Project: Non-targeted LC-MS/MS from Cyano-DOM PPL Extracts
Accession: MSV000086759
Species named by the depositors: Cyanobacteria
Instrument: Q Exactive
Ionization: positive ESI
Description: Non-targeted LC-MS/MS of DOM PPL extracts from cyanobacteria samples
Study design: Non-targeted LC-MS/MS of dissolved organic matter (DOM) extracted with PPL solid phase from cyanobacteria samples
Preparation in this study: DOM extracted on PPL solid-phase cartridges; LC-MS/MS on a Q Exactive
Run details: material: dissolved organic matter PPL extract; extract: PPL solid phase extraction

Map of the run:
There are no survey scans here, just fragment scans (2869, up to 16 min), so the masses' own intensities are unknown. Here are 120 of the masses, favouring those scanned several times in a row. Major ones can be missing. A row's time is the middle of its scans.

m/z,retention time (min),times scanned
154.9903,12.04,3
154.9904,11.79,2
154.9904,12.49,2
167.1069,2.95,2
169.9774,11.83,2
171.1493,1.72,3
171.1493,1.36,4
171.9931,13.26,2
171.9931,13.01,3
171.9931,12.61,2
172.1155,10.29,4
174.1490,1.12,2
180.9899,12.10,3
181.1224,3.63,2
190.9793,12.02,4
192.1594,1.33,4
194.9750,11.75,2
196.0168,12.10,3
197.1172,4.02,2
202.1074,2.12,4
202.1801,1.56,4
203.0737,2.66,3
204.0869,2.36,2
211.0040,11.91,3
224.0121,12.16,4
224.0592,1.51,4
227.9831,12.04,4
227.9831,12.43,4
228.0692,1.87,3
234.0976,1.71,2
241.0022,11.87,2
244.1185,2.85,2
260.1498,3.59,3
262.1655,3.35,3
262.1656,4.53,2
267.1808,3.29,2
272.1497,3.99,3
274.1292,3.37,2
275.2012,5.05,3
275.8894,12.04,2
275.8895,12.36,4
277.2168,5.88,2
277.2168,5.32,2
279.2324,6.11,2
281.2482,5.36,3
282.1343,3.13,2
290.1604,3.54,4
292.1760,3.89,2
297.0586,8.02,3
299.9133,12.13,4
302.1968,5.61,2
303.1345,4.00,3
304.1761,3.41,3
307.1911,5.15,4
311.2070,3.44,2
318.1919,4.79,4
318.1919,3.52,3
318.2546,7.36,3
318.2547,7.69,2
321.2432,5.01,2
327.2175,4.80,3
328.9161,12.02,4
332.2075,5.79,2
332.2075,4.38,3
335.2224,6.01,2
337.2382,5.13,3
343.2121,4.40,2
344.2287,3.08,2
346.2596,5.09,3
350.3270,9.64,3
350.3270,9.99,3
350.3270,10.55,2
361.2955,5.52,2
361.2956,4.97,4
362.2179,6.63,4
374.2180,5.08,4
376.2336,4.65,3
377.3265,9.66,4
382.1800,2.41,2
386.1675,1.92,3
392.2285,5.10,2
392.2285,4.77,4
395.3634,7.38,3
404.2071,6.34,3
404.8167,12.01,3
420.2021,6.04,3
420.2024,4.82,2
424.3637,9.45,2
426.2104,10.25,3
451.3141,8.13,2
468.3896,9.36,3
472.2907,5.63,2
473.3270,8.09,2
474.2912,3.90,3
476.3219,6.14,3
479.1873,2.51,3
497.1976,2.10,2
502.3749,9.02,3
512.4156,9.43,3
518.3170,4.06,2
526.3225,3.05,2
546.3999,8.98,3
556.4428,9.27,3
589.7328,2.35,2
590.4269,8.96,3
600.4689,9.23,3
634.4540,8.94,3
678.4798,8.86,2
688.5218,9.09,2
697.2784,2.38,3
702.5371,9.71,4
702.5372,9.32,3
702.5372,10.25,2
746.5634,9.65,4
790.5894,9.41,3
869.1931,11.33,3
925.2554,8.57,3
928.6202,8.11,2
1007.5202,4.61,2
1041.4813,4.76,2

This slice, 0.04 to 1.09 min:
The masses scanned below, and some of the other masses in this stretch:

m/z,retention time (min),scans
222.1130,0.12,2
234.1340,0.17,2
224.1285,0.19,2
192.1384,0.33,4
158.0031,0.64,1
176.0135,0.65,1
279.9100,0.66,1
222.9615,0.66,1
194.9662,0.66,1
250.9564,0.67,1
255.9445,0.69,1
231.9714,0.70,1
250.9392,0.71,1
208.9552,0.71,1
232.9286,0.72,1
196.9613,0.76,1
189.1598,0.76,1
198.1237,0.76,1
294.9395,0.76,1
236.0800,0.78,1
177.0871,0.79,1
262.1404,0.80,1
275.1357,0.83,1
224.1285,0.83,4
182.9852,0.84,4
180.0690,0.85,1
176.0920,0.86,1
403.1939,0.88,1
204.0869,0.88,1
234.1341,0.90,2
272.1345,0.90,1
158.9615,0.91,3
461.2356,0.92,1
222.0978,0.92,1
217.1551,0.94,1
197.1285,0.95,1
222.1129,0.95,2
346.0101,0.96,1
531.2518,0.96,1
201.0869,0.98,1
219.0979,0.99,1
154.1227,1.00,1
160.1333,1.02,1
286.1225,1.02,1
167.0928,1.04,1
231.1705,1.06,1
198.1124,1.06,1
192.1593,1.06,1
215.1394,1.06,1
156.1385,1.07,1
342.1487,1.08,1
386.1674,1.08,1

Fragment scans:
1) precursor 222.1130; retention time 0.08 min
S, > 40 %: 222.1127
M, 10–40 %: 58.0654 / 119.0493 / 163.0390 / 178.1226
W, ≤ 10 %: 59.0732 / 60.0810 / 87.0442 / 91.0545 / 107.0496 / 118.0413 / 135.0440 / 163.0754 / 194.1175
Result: The ion is C12H16NO3+.
Peak assignments:
- 58.0654 C3H8N+
- 91.0545 C7H7+
- 119.0493 C8H7O+
- 135.0440 C8H7O2+
- 163.0390 C9H7O3+
- 178.1226 C11H16NO+
- 222.1127 precursor
Structure candidates for C12H16NO3 [M]+, most likely first:
- C[N+](C)(C)CC(=O)c1ccc(C(=O)O)cc1 (in silico), p=9%
- C[N+](C)(C)C(C(=O)O)C(=O)c1ccccc1 (in silico), p=7%
- not listed, p=84%

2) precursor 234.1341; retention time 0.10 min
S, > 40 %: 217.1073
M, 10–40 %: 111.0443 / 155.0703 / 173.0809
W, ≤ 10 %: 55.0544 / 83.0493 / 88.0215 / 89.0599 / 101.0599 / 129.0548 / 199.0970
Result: The ion is C10H20NO5+.
Peak assignments:
- 89.0599 C4H9O2+
- 111.0443 C6H7O2+
- 129.0548 C6H9O3+
- 155.0703 C8H11O3+
- 173.0809 C8H13O4+
- 199.0970 C10H15O4+
- 217.1073 C10H17O5+

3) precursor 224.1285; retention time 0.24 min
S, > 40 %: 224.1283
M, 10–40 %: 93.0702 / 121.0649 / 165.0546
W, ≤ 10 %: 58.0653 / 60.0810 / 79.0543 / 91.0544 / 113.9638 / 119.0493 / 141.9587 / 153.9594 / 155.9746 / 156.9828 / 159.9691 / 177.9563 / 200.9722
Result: The ion is C12H18NO3+.
Peak assignments:
- 58.0653 C3H8N+
- 60.0810 C3H10N+
- 79.0543 C6H7+
- 91.0544 C7H7+
- 93.0702 C7H9+
- 119.0493 C8H7O+
- 121.0649 C8H9O+
- 165.0546 C9H9O3+
- 224.1283 precursor

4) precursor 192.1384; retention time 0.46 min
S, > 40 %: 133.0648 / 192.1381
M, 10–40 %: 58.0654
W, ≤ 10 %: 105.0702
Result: The ion is C12H18NO+.
Peak assignments:
- 58.0654 C3H8N+
- 105.0702 C8H9+
- 133.0648 C9H9O+
- 192.1381 precursor

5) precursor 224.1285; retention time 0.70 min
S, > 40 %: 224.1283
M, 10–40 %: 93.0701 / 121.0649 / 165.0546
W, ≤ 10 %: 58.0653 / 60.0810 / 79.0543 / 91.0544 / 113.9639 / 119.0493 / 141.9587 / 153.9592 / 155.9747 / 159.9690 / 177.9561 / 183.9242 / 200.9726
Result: The ion is C12H18NO3+.
Peak assignments:
- 58.0653 C3H8N+
- 60.0810 C3H10N+
- 79.0543 C6H7+
- 91.0544 C7H7+
- 93.0701 C7H9+
- 119.0493 C8H7O+
- 121.0649 C8H9O+
- 165.0546 C9H9O3+
- 224.1283 precursor
Structure candidates for C12H18NO3 [M]+, most likely first:
- tyrosine betaine, C[N+](C)(C)C(Cc1ccc(O)cc1)C(=O)O, p=10%
- C[N+](C)(C)CC(OC(=O)O)c1ccccc1 (in silico), p=5%
- not listed, p=85%

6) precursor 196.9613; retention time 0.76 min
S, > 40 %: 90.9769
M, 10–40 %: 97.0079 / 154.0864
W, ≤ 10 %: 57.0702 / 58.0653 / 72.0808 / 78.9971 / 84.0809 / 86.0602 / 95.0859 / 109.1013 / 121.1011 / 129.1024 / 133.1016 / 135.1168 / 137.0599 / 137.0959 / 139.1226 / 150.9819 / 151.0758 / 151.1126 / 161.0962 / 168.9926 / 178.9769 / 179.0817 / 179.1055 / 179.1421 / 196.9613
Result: Formula: undetermined. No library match.

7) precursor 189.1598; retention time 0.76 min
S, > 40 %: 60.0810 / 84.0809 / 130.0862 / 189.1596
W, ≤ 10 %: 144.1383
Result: The ion is C9H21N2O2+. Class: Carboxylic acids and derivatives.
Peak assignments:
- 60.0810 C3H10N+
- 84.0809 C5H10N+
- 130.0862 C6H12NO2+
- 189.1596 precursor

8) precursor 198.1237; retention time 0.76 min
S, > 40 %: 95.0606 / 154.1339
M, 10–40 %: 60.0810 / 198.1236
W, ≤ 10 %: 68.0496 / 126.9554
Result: Likely Hercynine, C[N+](C)(C)C(Cc1cnc[nH]1)C(=O)[O-] (C9H15N3O2, [M+H]+). Class: Carboxylic acids and derivatives.
Peak assignments:
- 60.0810 C3H10N+ protonated trimethylamine
- 95.0606 C5H7N2+
- 154.1339 C8H16N3+
- 198.1236 precursor
Structure candidates for C9H15N3O2 [M+H]+, most likely first:
- Hercynine, C[N+](C)(C)C(Cc1cnc[nH]1)C(=O)[O-], p=71%
- not listed, p=29%

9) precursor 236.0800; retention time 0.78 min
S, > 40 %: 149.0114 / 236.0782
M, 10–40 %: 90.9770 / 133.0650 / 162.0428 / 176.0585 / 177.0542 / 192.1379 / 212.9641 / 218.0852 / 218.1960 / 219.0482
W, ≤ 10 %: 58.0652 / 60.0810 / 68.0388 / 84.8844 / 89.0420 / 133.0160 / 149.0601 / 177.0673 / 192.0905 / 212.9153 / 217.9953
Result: Elutes with scan 8, and the two masses fit one molecule, C9H15N3O2, as [M+H]+ there and [M+K]+ here. Going by this scan only: Precursor loses C2H4O2 to 176.0585. By mass alone: 58.0652 C3H8N+. Formula: undetermined. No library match.

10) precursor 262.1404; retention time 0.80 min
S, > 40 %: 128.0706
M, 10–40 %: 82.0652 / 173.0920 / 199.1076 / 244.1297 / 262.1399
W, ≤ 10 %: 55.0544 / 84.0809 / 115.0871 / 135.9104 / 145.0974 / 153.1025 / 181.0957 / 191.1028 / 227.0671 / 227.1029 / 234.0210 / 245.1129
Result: Tentatively CC(NC(=O)C(N)CCCC(N)C(=O)O)C(=O)O or a related isomer (C10H19N3O5, [M+H]+). Class: Carboxylic acids and derivatives.
Peak assignments:
- 82.0652 C5H8N+
- 128.0706 C6H10NO2+
- 173.0920 C7H13N2O3+
- 191.1028 C7H15N2O4+
- 199.1076 C9H15N2O3+
- 244.1297 C10H18N3O4+
- 262.1399 precursor

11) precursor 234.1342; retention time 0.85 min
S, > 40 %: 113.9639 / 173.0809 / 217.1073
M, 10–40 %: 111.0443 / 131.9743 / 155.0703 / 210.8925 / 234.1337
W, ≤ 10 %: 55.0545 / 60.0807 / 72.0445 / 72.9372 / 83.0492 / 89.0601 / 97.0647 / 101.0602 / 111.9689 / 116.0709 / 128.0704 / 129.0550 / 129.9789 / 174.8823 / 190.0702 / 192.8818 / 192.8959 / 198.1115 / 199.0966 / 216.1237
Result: The ion is C10H20NO5+. May be an in-source fragment.
Peak assignments:
- 89.0601 C4H9O2+
- 111.0443 C6H7O2+
- 129.0550 C6H9O3+
- 155.0703 C8H11O3+
- 173.0809 C8H13O4+
- 216.1237 C10H18NO4+
- 217.1073 C10H17O5+
- 234.1337 precursor

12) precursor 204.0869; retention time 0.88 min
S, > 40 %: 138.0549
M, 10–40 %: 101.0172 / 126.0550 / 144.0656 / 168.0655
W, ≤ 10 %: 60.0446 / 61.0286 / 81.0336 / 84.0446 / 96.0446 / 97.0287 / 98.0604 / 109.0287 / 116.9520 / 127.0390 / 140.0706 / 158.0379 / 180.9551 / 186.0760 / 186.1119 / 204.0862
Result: The ion is C8H14NO5+. Class: Organooxygen compounds.
Peak assignments:
- 84.0446 C4H6NO+
- 96.0446 C5H6NO+
- 98.0604 C5H8NO+
- 126.0550 C6H8NO2+
- 138.0549 C7H8NO2+
- 144.0656 C6H10NO3+
- 168.0655 C8H10NO3+
- 186.0760 C8H12NO4+
- 204.0862 precursor

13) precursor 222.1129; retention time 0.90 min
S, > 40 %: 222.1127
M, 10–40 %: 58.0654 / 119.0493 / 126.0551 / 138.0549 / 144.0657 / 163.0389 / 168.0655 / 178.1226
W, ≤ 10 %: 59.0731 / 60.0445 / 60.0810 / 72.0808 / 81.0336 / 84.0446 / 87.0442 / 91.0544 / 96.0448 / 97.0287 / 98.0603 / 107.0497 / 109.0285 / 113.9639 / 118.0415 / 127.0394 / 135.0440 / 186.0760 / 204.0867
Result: The ion is C12H16NO3+.
Peak assignments:
- 58.0654 C3H8N+
- 84.0446 C4H6NO+
- 91.0544 C7H7+
- 96.0448 C5H6NO+
- 98.0603 C5H8NO+
- 119.0493 C8H7O+
- 126.0551 C6H8NO2+
- 135.0440 C8H7O2+
- 138.0549 C7H8NO2+
- 144.0657 C6H10NO3+
- 163.0389 C9H7O3+
- 168.0655 C8H10NO3+
- 178.1226 C11H16NO+
- 222.1127 precursor

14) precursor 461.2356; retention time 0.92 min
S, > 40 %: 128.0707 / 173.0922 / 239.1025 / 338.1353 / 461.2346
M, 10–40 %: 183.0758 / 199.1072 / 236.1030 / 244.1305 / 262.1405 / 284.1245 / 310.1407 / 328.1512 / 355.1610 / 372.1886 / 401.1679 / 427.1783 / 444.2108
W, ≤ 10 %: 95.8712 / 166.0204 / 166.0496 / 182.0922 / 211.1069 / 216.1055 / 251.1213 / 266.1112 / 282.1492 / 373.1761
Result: C18H33N6O8+; most likely C18H32N6O8 as [M+H]+. No structure assigned. Class: Carboxylic acids and derivatives.
Peak assignments:
- 128.0707 C6H10NO2+
- 166.0496 C8H8NO3+
- 173.0922 C7H13N2O3+
- 182.0922 C8H12N3O2+
- 183.0758 C8H11N2O3+
- 199.1072 C9H15N2O3+
- 211.1069 C10H15N2O3+
- 236.1030 C11H14N3O3+
- 239.1025 C11H15N2O4+
- 262.1405 C10H20N3O5+
- 284.1245 C12H18N3O5+
- 310.1407 C14H20N3O5+
- 328.1512 C14H22N3O6+
- 338.1353 C15H20N3O6+
- 355.1610 C15H23N4O6+
- 372.1886 C15H26N5O6+
- 401.1679 C16H25N4O8+
- 444.2108 C18H30N5O8+
- 461.2346 precursor
Structure candidates for C18H32N6O8 [M+H]+, most likely first:
- CC(N)C(=O)NC(CCC(=O)NC(CCCC(N)C(=O)O)C(=O)NC(C)C(=O)O)C(N)=O (in silico), p=21%
- not listed, p=79%

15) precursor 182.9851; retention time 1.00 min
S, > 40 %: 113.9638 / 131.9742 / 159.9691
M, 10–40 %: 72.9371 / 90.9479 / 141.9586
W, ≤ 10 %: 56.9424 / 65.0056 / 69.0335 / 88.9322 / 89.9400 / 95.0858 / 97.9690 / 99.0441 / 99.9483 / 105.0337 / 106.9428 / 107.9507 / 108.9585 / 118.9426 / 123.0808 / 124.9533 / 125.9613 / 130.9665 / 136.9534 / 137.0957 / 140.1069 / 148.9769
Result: Reads as inorganic or metal-containing ion.

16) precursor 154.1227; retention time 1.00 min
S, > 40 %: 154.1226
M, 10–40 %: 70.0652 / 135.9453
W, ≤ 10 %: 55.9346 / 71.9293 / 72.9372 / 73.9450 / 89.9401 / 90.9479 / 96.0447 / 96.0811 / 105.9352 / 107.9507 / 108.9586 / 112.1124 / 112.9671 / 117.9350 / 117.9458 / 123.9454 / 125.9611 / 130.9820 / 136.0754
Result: C9H16NO+; most likely C9H15NO as [M+H]+. No structure assigned.

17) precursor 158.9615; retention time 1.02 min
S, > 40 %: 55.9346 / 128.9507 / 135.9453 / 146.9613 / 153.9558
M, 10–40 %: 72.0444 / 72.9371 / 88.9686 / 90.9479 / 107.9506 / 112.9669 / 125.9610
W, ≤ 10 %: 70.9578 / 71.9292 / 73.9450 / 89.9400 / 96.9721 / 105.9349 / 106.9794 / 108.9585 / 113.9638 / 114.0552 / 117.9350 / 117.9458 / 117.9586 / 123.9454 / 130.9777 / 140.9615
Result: Reads as salt cluster ion.

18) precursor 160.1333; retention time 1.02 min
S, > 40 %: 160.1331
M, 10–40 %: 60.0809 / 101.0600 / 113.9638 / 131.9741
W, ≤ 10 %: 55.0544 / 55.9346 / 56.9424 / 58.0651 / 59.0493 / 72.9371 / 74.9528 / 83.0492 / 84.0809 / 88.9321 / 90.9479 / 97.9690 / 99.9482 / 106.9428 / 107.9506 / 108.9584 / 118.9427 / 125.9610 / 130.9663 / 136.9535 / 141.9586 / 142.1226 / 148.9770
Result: The ion is C8H18NO2+.

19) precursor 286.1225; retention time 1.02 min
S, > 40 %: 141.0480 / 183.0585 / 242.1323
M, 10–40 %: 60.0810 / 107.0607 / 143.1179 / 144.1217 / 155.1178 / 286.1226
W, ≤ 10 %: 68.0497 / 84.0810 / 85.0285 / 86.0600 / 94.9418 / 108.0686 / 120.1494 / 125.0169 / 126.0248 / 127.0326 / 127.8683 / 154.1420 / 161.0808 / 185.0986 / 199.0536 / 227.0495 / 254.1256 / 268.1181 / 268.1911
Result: Ion formula probably C12H20N3O3S+.
Peak assignments:
- 60.0810 C3H10N+
- 86.0600 C4H8NO+
- 107.0607 C6H7N2+
- 141.0480 C6H9N2S+
- 143.1179 C7H15N2O+
- 155.1178 C8H15N2O+
- 183.0585 C8H11N2OS+
- 199.0536 C8H11N2O2S+
- 242.1323 C11H20N3OS+
- 286.1226 precursor

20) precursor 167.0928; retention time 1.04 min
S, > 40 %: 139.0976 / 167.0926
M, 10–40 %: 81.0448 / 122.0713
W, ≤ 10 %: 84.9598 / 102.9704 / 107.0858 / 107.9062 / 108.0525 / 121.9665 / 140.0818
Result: [M+H]+ of C7H10N4O; best candidate, uncertain: 4-amino-5-formamidomethyl-2-methylpyrimidine, Cc1ncc(CNC=O)c(N)n1.
Peak assignments:
- 81.0448 C4H5N2+
- 122.0713 C6H8N3+
- 139.0976 C6H11N4+
- 167.0926 precursor
Structure candidates for C7H10N4O [M+H]+, most likely first:
- 4-amino-5-formamidomethyl-2-methylpyrimidine, Cc1ncc(CNC=O)c(N)n1, p=65%
- not listed, p=35%

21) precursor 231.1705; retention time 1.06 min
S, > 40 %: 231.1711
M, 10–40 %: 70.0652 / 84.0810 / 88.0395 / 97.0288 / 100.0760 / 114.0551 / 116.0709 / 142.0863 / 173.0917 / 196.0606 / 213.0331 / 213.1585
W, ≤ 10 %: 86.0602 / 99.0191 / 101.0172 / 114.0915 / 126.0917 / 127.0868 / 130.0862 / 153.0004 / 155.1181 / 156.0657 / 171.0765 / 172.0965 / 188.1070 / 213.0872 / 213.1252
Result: Ion formula probably C11H23N2O3+.
Peak assignments:
- 70.0652 C4H8N+
- 84.0810 C5H10N+
- 86.0602 C4H8NO+
- 88.0395 C3H6NO2+
- 97.0288 C5H5O2+
- 99.0191 C3H3N2O2+
- 100.0760 C5H10NO+
- 114.0551 C5H8NO2+
- 114.0915 C6H12NO+
- 116.0709 C5H10NO2+
- 126.0917 C7H12NO+
- 127.0868 C6H11N2O+
- 130.0862 C6H12NO2+
- 142.0863 C7H12NO2+
- 155.1181 C8H15N2O+
- 172.0965 C8H14NO3+
- 173.0917 C7H13N2O3+
- 231.1711 precursor

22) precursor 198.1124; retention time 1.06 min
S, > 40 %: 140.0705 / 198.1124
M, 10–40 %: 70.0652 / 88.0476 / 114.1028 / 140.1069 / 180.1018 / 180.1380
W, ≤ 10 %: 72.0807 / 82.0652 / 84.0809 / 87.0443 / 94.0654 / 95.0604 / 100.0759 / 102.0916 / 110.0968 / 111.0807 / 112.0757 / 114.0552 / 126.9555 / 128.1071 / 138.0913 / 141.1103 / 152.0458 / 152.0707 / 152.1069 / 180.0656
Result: C10H16NO3+; most likely C10H15NO3 as [M+H]+. No structure assigned.
Peak assignments:
- 70.0652 C4H8N+
- 84.0809 C5H10N+
- 87.0443 C4H7O2+
- 94.0654 C6H8N+
- 110.0968 C7H12N+
- 111.0807 C7H11O+
- 114.0552 C5H8NO2+
- 128.1071 C7H14NO+
- 140.0705 C7H10NO2+
- 140.1069 C8H14NO+
- 152.0707 C8H10NO2+
- 152.1069 C9H14NO+
- 180.1018 C10H14NO2+
- 198.1124 precursor
Structure candidates for C10H15NO3 [M+H]+, most likely first:
- 1-[(Z)-4-oxopent-2-en-2-yl]pyrrolidine-2-carboxylic acid, CC(=O)C=C(C)N1CCCC1C(=O)O, p=10%
- not listed, p=90%

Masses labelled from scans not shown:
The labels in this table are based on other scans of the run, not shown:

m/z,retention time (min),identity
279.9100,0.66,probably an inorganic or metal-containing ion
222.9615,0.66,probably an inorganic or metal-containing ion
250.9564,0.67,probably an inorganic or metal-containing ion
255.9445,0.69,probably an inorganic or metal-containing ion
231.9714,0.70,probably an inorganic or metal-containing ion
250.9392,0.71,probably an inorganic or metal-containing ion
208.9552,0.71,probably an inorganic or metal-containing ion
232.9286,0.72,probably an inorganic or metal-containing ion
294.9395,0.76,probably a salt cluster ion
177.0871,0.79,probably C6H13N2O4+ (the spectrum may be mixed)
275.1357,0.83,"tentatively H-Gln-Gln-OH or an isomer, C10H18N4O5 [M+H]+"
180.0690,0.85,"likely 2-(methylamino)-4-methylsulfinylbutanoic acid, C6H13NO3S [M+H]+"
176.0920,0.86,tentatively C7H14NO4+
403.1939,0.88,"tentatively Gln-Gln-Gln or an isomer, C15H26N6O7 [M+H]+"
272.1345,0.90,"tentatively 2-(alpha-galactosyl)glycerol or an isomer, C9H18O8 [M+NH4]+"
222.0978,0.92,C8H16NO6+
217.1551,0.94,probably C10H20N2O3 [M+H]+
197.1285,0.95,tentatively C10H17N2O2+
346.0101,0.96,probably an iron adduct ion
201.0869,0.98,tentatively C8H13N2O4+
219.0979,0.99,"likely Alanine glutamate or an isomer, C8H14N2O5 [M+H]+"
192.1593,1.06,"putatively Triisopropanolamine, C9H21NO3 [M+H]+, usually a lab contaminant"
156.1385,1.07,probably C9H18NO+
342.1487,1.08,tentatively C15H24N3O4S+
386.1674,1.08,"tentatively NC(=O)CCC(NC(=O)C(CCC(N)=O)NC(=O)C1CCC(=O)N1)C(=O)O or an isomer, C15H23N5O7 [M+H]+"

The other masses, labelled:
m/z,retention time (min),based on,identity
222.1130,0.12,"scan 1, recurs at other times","C12H16NO3+ (perhaps background, or a peak's tail)"
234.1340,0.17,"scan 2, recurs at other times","C10H20NO5+ (perhaps background, or a peak's tail)"
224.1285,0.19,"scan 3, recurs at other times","C12H18NO3+ (perhaps background, or a peak's tail)"
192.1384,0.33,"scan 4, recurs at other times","C12H18NO+ (perhaps background, or a peak's tail)"
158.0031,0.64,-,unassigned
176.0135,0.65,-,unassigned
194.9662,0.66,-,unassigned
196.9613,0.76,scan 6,unassigned
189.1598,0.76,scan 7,C9H21N2O2+
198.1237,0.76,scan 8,"likely Hercynine, C9H15N3O2 [M+H]+"
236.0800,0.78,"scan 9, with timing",probably [M+K]+ of the molecule that gives 198.1237 (likely Hercynine)
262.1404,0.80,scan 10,"tentatively CC(NC(=O)C(N)CCCC(N)C(=O)O)C(=O)O or an isomer, C10H19N3O5 [M+H]+"
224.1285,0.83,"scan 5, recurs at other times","C12H18NO3+ (perhaps background, or a peak's tail)"
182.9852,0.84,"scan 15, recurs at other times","probably an inorganic or metal-containing ion (perhaps background, or a peak's tail)"
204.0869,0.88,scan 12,C8H14NO5+
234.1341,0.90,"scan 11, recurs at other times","C10H20NO5+ (perhaps background, or a peak's tail)"
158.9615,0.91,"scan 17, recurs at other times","probably a salt cluster ion (perhaps background, or a peak's tail)"
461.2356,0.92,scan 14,probably C18H32N6O8 [M+H]+
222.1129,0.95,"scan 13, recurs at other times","C12H16NO3+ (perhaps background, or a peak's tail)"
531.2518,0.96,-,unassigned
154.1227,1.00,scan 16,probably C9H15NO [M+H]+
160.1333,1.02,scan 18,probably C8H18NO2+
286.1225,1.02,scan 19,tentatively C12H20N3O3S+
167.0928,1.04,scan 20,"tentatively 4-amino-5-formamidomethyl-2-methylpyrimidine, C7H10N4O [M+H]+"
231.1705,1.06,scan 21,tentatively C11H23N2O3+
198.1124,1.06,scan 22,probably C10H15NO3 [M+H]+
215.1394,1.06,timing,probably [M+NH4]+ of the molecule that gives 198.1124 (C10H15NO3)

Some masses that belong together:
- At 0.76 min, 2 masses probably come from one molecule, likely Hercynine (C9H15N3O2): 198.1237 [M+H]+ and 236.0800 [M+K]+.
- At 1.06 min, 2 masses probably come from one molecule, C10H15NO3: 198.1124 [M+H]+ and 215.1394 [M+NH4]+.